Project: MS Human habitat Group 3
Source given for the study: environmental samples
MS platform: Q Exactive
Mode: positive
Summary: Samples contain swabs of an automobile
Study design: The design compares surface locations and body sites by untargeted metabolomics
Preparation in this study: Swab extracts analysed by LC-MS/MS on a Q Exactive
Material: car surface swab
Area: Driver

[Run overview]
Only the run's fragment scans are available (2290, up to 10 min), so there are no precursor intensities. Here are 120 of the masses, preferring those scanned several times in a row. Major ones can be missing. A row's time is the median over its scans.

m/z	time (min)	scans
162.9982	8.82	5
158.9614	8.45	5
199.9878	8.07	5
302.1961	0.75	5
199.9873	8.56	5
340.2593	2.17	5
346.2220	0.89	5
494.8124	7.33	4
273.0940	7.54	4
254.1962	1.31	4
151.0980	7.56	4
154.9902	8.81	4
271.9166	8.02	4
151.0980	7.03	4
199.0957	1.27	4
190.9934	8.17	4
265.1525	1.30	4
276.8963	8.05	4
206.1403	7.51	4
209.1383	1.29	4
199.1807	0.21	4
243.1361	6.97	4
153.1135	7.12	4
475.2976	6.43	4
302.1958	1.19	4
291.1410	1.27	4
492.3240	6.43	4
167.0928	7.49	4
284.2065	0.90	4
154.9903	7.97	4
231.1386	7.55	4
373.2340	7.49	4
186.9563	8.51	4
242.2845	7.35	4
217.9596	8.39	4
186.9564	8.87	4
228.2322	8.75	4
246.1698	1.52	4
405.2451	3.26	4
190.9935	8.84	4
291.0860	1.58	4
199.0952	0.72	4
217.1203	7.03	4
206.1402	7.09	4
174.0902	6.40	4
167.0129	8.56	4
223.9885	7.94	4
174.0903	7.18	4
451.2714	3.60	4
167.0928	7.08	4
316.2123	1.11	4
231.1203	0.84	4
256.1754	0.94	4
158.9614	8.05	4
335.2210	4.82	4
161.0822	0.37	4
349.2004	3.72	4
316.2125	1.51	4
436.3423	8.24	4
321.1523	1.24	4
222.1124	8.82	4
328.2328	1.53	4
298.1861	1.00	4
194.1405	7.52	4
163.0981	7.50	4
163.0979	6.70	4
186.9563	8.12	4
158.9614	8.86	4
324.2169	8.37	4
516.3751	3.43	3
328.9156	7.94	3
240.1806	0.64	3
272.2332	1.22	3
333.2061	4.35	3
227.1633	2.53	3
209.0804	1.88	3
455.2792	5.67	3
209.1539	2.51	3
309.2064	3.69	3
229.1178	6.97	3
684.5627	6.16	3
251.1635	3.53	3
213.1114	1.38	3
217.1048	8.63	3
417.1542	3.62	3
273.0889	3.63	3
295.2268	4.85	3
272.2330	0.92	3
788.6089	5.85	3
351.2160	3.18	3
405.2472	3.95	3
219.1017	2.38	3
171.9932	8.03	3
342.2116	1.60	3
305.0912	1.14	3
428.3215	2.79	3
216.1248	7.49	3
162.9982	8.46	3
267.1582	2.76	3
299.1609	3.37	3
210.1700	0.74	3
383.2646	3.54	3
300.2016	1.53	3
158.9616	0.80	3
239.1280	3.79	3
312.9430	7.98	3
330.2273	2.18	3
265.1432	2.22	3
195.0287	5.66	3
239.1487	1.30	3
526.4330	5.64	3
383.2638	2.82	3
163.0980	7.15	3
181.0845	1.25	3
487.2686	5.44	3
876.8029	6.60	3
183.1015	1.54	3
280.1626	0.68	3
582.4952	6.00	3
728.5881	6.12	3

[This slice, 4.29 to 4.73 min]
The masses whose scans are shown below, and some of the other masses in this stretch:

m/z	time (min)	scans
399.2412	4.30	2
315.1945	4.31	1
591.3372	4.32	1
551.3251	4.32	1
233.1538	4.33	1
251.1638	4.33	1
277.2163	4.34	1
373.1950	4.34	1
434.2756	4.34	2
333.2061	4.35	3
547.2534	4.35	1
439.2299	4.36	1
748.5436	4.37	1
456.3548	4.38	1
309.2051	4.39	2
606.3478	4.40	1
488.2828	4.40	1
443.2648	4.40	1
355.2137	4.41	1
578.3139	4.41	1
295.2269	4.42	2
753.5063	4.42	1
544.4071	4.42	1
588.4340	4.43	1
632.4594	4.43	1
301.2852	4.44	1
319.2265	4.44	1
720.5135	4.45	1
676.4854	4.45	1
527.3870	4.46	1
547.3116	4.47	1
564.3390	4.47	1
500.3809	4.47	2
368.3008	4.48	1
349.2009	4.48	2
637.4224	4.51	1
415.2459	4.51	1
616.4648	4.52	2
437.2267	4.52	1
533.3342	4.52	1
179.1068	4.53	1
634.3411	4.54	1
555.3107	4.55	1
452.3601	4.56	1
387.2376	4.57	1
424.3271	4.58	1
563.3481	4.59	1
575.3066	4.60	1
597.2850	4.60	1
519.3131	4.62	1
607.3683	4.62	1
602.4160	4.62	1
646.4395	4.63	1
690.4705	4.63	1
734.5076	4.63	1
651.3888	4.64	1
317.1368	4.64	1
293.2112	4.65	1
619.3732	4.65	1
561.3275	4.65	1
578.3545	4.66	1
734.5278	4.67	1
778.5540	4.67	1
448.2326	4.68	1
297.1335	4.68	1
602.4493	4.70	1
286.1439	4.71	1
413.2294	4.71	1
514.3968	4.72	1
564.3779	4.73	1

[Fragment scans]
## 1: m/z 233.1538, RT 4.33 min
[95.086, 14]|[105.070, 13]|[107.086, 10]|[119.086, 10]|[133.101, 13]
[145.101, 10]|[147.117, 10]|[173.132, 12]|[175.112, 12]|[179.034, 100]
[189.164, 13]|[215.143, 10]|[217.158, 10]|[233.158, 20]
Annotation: Ion formula C15H21O2+; adduct and structure open.
Annotated peaks: 95.086 C7H11+ | 105.070 C8H9+ | 107.086 C8H11+ | 119.086 C9H11+ | 145.101 C11H13+ | 147.117 C11H15+ | 173.132 C13H17+ | 175.112 C12H15O+ | 189.164 C14H21+ | 215.143 C15H19O+

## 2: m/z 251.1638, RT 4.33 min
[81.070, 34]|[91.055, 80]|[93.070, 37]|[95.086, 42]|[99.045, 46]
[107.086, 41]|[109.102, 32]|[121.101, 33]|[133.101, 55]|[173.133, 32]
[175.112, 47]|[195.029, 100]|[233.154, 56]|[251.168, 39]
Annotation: C15H23O3+; most likely C15H22O3 as [M+H]+. No structure assigned.
Annotated peaks: 81.070 C6H9+ | 91.055 C7H7+ | 93.070 C7H9+ | 95.086 C7H11+ | 99.045 C5H7O2+ | 107.086 C8H11+ | 109.102 C8H13+ | 121.101 C9H13+ | 173.133 C13H17+ | 175.112 C12H15O+ | 233.154 C15H21O2+

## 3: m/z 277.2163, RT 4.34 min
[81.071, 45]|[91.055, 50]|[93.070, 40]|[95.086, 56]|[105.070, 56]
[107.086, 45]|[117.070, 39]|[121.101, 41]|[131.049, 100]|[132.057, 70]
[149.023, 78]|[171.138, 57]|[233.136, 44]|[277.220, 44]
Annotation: Ion formula C18H29O2+; adduct and structure open. May be an in-source fragment.
Annotated peaks: 81.071 C6H9+ | 91.055 C7H7+ | 93.070 C7H9+ | 95.086 C7H11+ | 105.070 C8H9+ | 107.086 C8H11+ | 117.070 C9H9+ | 121.101 C9H13+ | 131.049 C9H7O+ | 132.057 C9H8O+• | 171.138 C10H19O2+

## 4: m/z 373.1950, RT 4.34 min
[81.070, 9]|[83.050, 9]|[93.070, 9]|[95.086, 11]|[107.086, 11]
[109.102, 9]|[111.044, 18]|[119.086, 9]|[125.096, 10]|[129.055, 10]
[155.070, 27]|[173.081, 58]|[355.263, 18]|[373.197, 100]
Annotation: Small ions: 155.070 C8H11O3+, 129.055 C6H9O3+, 125.096 C8H13O+, 119.086 C9H11+, 111.044 C6H7O2+, 109.102 C8H13+, 107.086 C8H11+, 95.086 C7H11+, 93.070 C7H9+, 83.050 C5H7O+, 81.070 C6H9+. Formula: undetermined. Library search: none.

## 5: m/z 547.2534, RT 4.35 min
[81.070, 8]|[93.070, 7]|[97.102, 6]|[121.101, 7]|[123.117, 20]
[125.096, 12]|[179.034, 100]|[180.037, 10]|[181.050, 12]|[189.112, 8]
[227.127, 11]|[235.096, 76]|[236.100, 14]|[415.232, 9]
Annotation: Tentative composition C29H39O10+.
Annotated peaks: 81.070 C6H9+ | 93.070 C7H9+ | 97.102 C7H13+ | 121.101 C9H13+ | 123.117 C9H15+ | 125.096 C8H13O+ | 179.034 C9H7O4+ | 181.050 C9H9O4+ | 189.112 C9H17O4+ | 227.127 C12H19O4+ | 235.096 C13H15O4+ | 415.232 C21H35O8+

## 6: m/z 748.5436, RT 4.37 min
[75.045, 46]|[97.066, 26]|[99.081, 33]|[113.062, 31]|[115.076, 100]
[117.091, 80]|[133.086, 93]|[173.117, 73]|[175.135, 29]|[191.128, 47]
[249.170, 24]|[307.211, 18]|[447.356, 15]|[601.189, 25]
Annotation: Tentative composition C36H78NO14+.
Annotated peaks: 75.045 C3H7O2+ | 99.081 C6H11O+ | 115.076 C6H11O2+ | 117.091 C6H13O2+ | 173.117 C9H17O3+ | 175.135 C12H17N+• | 191.128 C9H19O4+ | 249.170 C12H25O5+ | 307.211 C15H31O6+

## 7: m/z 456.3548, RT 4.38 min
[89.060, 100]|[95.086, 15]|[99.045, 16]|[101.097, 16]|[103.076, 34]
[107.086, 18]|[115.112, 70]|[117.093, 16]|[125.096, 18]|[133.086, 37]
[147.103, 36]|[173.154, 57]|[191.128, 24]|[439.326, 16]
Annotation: C22H50NO8+; most likely C22H46O8 as [M+NH4]+. No structure assigned. Class: Organooxygen compounds.
Annotated peaks: 89.060 C4H9O2+ | 95.086 C7H11+ | 99.045 C5H7O2+ | 101.097 C6H13O+ | 103.076 C5H11O2+ | 107.086 C8H11+ | 115.112 C7H15O+ | 125.096 C8H13O+ | 173.154 C10H21O2+ | 191.128 C9H19O4+ | 439.326 C22H47O8+
Candidates for C22H46O8 [M+NH4]+, with the chance of each: CCCCOCC(C)OCC(C)OCC(C)OCC(C)OCCOCCOCCO (in silico): 0.11 | something else: 0.89

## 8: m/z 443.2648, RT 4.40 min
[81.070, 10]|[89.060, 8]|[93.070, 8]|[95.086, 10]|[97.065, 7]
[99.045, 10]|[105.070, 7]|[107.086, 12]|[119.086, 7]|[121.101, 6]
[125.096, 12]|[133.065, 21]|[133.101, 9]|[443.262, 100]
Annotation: Tentative composition C23H39O8+. This scan alone may not settle the call.
Annotated peaks: 81.070 C6H9+ | 89.060 C4H9O2+ | 93.070 C7H9+ | 95.086 C7H11+ | 97.065 C6H9O+ | 99.045 C5H7O2+ | 105.070 C8H9+ | 107.086 C8H11+ | 119.086 C9H11+ | 121.101 C9H13+ | 125.096 C8H13O+ | 133.065 C9H9O+ | 443.262 C23H39O8+ (precursor)

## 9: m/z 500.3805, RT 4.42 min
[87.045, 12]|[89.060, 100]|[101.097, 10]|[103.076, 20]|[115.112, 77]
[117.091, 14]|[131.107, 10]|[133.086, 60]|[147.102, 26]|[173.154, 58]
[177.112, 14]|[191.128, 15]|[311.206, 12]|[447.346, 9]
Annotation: C24H54NO9+; most likely C24H50O9 as [M+NH4]+. No structure assigned. Class: Organooxygen compounds.
Annotated peaks: 87.045 C4H7O2+ | 89.060 C4H9O2+ | 101.097 C6H13O+ | 103.076 C5H11O2+ | 115.112 C7H15O+ | 117.091 C6H13O2+ | 131.107 C7H15O2+ | 147.102 C7H15O3+ | 173.154 C10H21O2+ | 177.112 C8H17O4+ | 191.128 C9H19O4+ | 311.206 C14H31O7+

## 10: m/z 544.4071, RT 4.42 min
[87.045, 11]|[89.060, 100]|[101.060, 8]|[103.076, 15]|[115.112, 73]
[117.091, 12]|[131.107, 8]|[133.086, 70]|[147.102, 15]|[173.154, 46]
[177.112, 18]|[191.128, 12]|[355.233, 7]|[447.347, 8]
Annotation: C26H58NO10+; most likely C26H54O10 as [M+NH4]+. No structure assigned. Class: Organooxygen compounds.
Annotated peaks: 87.045 C4H7O2+ | 89.060 C4H9O2+ | 101.060 C5H9O2+ | 103.076 C5H11O2+ | 115.112 C7H15O+ | 117.091 C6H13O2+ | 131.107 C7H15O2+ | 147.102 C7H15O3+ | 173.154 C10H21O2+ | 177.112 C8H17O4+ | 191.128 C9H19O4+ | 355.233 C16H35O8+
Candidates for C26H54O10 [M+NH4]+, with the chance of each: CCCCOCC(C)OCC(C)OCC(C)OCC(C)OCCOCCOCCOCCOCCO (in silico): 0.10 | something else: 0.90

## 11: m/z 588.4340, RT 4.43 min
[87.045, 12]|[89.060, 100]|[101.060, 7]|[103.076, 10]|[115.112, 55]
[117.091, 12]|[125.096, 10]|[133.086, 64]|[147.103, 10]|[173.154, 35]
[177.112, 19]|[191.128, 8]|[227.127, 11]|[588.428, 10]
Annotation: Tentative composition C28H62NO11+. The call may need more than this one scan.
Annotated peaks: 87.045 C4H7O2+ | 89.060 C4H9O2+ | 101.060 C5H9O2+ | 103.076 C5H11O2+ | 115.112 C7H15O+ | 117.091 C6H13O2+ | 125.096 C8H13O+ | 173.154 C10H21O2+ | 177.112 C8H17O4+ | 191.128 C9H19O4+ | 227.127 C12H19O4+ | 588.428 C28H62NO11+ (precursor)
Candidates for C28H58O11 [M+NH4]+, with the chance of each: CCCCCCCCOCCOCCOCCOCCOCCOCCOCCOCCOCCOCCO: 0.23 | something else: 0.77

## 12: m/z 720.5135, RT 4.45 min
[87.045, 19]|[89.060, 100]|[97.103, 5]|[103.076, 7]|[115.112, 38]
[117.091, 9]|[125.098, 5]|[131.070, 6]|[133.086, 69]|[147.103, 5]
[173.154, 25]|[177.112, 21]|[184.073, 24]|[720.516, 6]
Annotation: Small ions: 131.070 C6H11O3+, 117.091 C6H13O2+, 115.112 C7H15O+, 103.076 C5H11O2+, 89.060 C4H9O2+, 87.045 C4H7O2+. Often a marker: 89.060 (polyethylene glycol unit); isomers are possible. Formula: undetermined. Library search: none.

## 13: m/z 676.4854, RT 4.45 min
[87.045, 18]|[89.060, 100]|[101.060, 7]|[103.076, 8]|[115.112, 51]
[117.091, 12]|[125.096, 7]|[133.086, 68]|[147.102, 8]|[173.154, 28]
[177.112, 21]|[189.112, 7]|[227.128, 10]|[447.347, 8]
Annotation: Small ions: 147.102 C7H15O3+, 125.096 C8H13O+, 117.091 C6H13O2+, 115.112 C7H15O+, 103.076 C5H11O2+, 101.060 C5H9O2+, 89.060 C4H9O2+, 87.045 C4H7O2+. Often a marker: 89.060 (polyethylene glycol unit); isomers are possible. Formula: undetermined. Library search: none.

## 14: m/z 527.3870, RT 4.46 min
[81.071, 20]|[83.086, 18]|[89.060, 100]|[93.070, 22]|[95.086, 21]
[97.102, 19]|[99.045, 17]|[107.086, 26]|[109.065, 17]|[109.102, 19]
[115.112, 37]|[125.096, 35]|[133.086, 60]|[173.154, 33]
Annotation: Small ions: 173.154 C10H21O2+, 125.096 C8H13O+, 115.112 C7H15O+, 109.102 C8H13+, 109.065 C7H9O+, 107.086 C8H11+, 99.045 C5H7O2+, 97.102 C7H13+, 95.086 C7H11+, 93.070 C7H9+, 89.060 C4H9O2+, 83.086 C6H11+, 81.071 C6H9+. Often a marker: 89.060 (polyethylene glycol unit); isomers are possible. Formula: undetermined. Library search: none.

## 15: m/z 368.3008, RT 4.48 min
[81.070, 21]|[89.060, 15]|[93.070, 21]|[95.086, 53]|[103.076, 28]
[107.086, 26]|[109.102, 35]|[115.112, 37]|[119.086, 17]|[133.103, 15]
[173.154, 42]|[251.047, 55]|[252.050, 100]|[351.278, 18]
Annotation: Small ions: 119.086 C9H11+, 115.112 C7H15O+, 109.102 C8H13+, 107.086 C8H11+, 103.076 C5H11O2+, 95.086 C7H11+, 93.070 C7H9+, 89.060 C4H9O2+, 81.070 C6H9+. Often a marker: 89.060 (polyethylene glycol unit); isomers are possible. Formula: undetermined. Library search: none.

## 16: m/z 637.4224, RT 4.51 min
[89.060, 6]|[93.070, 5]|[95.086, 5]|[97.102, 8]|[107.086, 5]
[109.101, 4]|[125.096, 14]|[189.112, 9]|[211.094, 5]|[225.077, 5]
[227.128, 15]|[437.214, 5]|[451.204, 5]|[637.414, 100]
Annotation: Small ions: 125.096 C8H13O+, 109.101 C8H13+, 107.086 C8H11+, 97.102 C7H13+, 95.086 C7H11+, 93.070 C7H9+, 89.060 C4H9O2+. Often a marker: 89.060 (polyethylene glycol unit); isomers are possible. Formula: undetermined. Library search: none.

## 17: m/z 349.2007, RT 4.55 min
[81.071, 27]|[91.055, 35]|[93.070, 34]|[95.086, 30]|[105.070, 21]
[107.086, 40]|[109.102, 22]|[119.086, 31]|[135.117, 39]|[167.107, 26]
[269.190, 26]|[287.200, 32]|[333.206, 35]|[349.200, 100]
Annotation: C20H29O5+; most likely C20H28O5 as [M+H]+. No structure assigned. This scan alone may not settle the call.
Annotated peaks: 81.071 C6H9+ | 91.055 C7H7+ | 93.070 C7H9+ | 95.086 C7H11+ | 105.070 C8H9+ | 107.086 C8H11+ | 109.102 C8H13+ | 119.086 C9H11+ | 135.117 C10H15+ | 167.107 C10H15O2+ | 269.190 C19H25O+ | 287.200 C19H27O2+ | 349.200 C20H29O5+ (precursor)
Candidates for C20H28O5 [M+H]+, with the chance of each: Gibberellin A53, C=C1CC23CC1(O)CCC2C1(C)CCCC(C)(C(=O)O)C1C3C(=O)O: 0.07 | Gibberellin A14, C=C1CC23CC1CCC2C1(C)CCC(O)C(C)(C(=O)O)C1C3C(=O)O: 0.04 | something else: 0.89

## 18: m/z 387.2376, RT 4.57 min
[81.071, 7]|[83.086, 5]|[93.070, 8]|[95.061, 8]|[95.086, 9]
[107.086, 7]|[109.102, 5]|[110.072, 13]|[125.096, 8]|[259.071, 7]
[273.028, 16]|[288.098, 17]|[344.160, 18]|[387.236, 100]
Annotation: Tentative composition C20H35O7+.

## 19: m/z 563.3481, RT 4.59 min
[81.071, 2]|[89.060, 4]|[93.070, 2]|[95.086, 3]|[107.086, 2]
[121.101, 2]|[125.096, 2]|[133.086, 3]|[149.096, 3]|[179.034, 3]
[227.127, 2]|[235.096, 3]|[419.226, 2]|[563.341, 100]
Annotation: Small ions: 149.096 C10H13O+, 125.096 C8H13O+, 121.101 C9H13+, 107.086 C8H11+, 95.086 C7H11+, 93.070 C7H9+, 89.060 C4H9O2+, 81.071 C6H9+. Often a marker: 89.060 (polyethylene glycol unit); isomers are possible. Formula: undetermined. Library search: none.

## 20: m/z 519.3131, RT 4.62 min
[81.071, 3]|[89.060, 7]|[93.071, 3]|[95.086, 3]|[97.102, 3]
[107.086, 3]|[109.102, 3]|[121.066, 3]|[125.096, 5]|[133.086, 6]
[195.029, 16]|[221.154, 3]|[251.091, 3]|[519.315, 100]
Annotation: Small ions: 125.096 C8H13O+, 109.102 C8H13+, 107.086 C8H11+, 97.102 C7H13+, 95.086 C7H11+, 93.071 C7H9+, 89.060 C4H9O2+. Often a marker: 89.060 (polyethylene glycol unit); isomers are possible. Formula: undetermined. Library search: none.

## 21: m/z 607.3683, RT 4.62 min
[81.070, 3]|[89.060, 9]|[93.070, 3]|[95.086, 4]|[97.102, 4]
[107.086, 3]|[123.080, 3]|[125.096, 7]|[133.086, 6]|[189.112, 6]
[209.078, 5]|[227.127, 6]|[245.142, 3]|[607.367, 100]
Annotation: Small ions: 125.096 C8H13O+, 123.080 C8H11O+, 107.086 C8H11+, 97.102 C7H13+, 95.086 C7H11+, 93.070 C7H9+, 89.060 C4H9O2+, 81.070 C6H9+. Often a marker: 89.060 (polyethylene glycol unit); isomers are possible. Formula: undetermined. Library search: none.

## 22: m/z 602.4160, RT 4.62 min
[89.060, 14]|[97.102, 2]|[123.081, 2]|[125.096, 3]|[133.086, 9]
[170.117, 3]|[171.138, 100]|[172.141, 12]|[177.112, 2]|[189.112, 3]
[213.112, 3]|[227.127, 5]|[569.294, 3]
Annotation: Small ions: 89.060 C4H9O2+. Candidate ion formulas, none certain: C34H56N3O6+ 0.29. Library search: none.

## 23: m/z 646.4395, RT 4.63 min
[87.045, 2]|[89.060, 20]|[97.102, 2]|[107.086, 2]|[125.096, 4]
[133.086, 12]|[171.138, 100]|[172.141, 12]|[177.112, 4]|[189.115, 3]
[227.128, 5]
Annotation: Small ions: 89.060 C4H9O2+. Often a marker: 89.060 (polyethylene glycol unit); isomers are possible. Formula: undetermined. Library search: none.

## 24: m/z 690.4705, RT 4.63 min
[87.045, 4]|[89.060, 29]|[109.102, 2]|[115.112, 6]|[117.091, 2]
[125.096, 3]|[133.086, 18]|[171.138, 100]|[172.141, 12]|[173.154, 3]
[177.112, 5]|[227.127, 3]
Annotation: Candidate ion formulas, none certain: C36H69NO9P+ 0.56. Top candidate: [M+H]+ of C36H68NO9P. If C36H69NO9P+: assigned ions: 171.138 C10H19O2+, 115.112 C7H15O+, 87.045 C4H7O2+. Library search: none.

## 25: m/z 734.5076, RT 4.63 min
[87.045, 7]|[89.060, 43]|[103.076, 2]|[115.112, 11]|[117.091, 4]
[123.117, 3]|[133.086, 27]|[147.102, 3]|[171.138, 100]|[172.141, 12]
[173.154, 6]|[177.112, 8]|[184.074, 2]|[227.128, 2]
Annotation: Small ions: 173.154 C10H21O2+, 115.112 C7H15O+, 89.060 C4H9O2+, 87.045 C4H7O2+. Often a marker: 89.060 (polyethylene glycol unit); isomers are possible. Formula: undetermined. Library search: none.

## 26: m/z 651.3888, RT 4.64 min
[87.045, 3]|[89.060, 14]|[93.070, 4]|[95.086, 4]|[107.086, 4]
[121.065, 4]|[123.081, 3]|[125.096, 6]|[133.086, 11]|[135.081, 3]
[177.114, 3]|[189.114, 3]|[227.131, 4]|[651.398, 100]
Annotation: Small ions: 135.081 C9H11O+, 125.096 C8H13O+, 123.081 C8H11O+, 121.065 C8H9O+, 107.086 C8H11+, 95.086 C7H11+, 93.070 C7H9+, 89.060 C4H9O2+, 87.045 C4H7O2+. Often a marker: 89.060 (polyethylene glycol unit); isomers are possible. Formula: undetermined. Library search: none.

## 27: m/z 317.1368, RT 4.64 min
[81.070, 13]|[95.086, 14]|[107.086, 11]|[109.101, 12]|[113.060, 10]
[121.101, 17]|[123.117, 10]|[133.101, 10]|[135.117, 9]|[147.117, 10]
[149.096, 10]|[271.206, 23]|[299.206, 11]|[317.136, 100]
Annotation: Small ions: 149.096 C10H13O+, 147.117 C11H15+, 135.117 C10H15+, 123.117 C9H15+, 121.101 C9H13+, 113.060 C6H9O2+, 109.101 C8H13+, 107.086 C8H11+, 95.086 C7H11+, 81.070 C6H9+. Formula: undetermined. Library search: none.

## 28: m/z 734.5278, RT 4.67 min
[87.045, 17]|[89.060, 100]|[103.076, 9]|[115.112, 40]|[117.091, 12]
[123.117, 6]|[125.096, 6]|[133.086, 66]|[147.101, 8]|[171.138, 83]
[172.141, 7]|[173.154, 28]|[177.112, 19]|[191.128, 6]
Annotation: Small ions: 173.154 C10H21O2+, 125.096 C8H13O+, 123.117 C9H15+, 117.091 C6H13O2+, 115.112 C7H15O+, 103.076 C5H11O2+, 89.060 C4H9O2+, 87.045 C4H7O2+. Often a marker: 89.060 (polyethylene glycol unit); isomers are possible. Formula: undetermined. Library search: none.

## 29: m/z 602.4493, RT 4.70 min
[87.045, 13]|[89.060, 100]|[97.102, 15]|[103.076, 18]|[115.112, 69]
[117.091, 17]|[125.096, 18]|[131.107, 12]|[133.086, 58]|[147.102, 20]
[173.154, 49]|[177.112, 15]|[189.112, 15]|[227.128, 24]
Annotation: Tentative composition C29H64NO11+. The call may need more than this one scan.
Annotated peaks: 87.045 C4H7O2+ | 89.060 C4H9O2+ | 97.102 C7H13+ | 103.076 C5H11O2+ | 115.112 C7H15O+ | 117.091 C6H13O2+ | 125.096 C8H13O+ | 131.107 C7H15O2+ | 147.102 C7H15O3+ | 173.154 C10H21O2+ | 177.112 C8H17O4+ | 189.112 C9H17O4+ | 227.128 C12H19O4+

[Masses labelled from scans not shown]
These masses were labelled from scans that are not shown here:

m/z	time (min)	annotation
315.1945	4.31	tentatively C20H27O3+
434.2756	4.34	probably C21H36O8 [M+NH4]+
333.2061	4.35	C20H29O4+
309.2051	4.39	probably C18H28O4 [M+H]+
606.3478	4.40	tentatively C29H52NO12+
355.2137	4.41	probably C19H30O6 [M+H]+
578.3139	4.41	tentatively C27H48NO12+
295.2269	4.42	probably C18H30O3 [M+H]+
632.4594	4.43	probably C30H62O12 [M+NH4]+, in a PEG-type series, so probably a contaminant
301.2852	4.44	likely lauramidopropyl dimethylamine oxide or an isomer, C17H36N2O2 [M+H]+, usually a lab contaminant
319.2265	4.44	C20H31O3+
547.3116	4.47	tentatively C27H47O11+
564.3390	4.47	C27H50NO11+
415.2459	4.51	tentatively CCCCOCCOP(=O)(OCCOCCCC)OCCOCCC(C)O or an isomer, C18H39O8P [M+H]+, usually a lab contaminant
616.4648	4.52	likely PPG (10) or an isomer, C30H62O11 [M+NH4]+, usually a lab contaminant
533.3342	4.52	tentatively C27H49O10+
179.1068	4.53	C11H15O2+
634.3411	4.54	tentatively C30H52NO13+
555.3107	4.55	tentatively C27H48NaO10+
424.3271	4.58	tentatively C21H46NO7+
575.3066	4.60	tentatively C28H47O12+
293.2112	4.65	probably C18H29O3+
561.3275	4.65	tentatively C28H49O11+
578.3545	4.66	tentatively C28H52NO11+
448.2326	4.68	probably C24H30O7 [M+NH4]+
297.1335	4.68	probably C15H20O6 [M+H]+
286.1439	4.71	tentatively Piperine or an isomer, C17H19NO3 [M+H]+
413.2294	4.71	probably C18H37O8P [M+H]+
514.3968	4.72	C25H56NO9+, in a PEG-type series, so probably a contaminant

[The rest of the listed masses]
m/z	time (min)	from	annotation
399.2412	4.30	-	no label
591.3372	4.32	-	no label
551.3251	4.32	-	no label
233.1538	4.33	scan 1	C15H21O2+
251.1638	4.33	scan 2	probably C15H22O3 [M+H]+
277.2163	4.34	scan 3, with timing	probably [M+H-H2O]+ of the molecule that gives 295.2269 (C18H30O3)
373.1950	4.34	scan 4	no label
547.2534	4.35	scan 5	tentatively C29H39O10+
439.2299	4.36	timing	probably [M+Na]+ of the molecule that gives 434.2756 (C21H36O8)
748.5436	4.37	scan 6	tentatively C36H78NO14+
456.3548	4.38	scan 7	probably C22H46O8 [M+NH4]+, in a PEG-type series, so probably a contaminant
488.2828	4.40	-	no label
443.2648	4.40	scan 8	tentatively C23H39O8+
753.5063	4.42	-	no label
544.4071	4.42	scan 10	probably C26H54O10 [M+NH4]+, in a PEG-type series, so probably a contaminant
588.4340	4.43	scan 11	tentatively C28H62NO11+, in a PEG-type series, so probably a contaminant
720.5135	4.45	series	likely an ethoxylated polymer, one of a series 44.026 Da apart in neutral mass
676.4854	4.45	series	likely an ethoxylated polymer, one of a series 44.026 Da apart in neutral mass
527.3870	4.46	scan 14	no label
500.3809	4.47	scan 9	probably C24H50O9 [M+NH4]+, in a PEG-type series, so probably a contaminant
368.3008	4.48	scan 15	no label
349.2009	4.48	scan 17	probably C20H28O5 [M+H]+
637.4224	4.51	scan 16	no label
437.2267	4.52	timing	probably [M+Na]+ of the molecule that gives 415.2459 (tentatively CCCCOCCOP(=O)(OCCOCCCC)OCCOCCC(C)O or an isomer), usually a lab contaminant
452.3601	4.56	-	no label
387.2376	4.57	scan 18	tentatively C20H35O7+
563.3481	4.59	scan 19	no label
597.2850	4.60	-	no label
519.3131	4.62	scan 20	no label
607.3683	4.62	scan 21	no label
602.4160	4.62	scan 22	no label
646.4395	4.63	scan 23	no label
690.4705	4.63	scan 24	no label
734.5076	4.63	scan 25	no label
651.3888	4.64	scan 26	no label
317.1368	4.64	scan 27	no label
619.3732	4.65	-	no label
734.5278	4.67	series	likely an ethoxylated polymer, one of a series 44.026 Da apart in neutral mass
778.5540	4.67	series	likely an ethoxylated polymer, one of a series 44.026 Da apart in neutral mass
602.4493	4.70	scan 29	tentatively C29H64NO11+, in a PEG-type series, so probably a contaminant
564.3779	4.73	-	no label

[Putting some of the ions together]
- At 4.34 min, 2 masses probably come from one molecule, C21H36O8: 434.2756 [M+NH4]+ and 439.2299 [M+Na]+.
- At 4.42 min, 2 masses probably come from one molecule, C18H30O3: 295.2269 [M+H]+ and 277.2163 [M+H-H2O]+.
- At 4.51 min, 2 masses probably come from one molecule, tentatively CCCCOCCOP(=O)(OCCOCCCC)OCCOCCC(C)O or an isomer (C18H39O8P), usually a lab contaminant: 415.2459 [M+H]+ and 437.2267 [M+Na]+.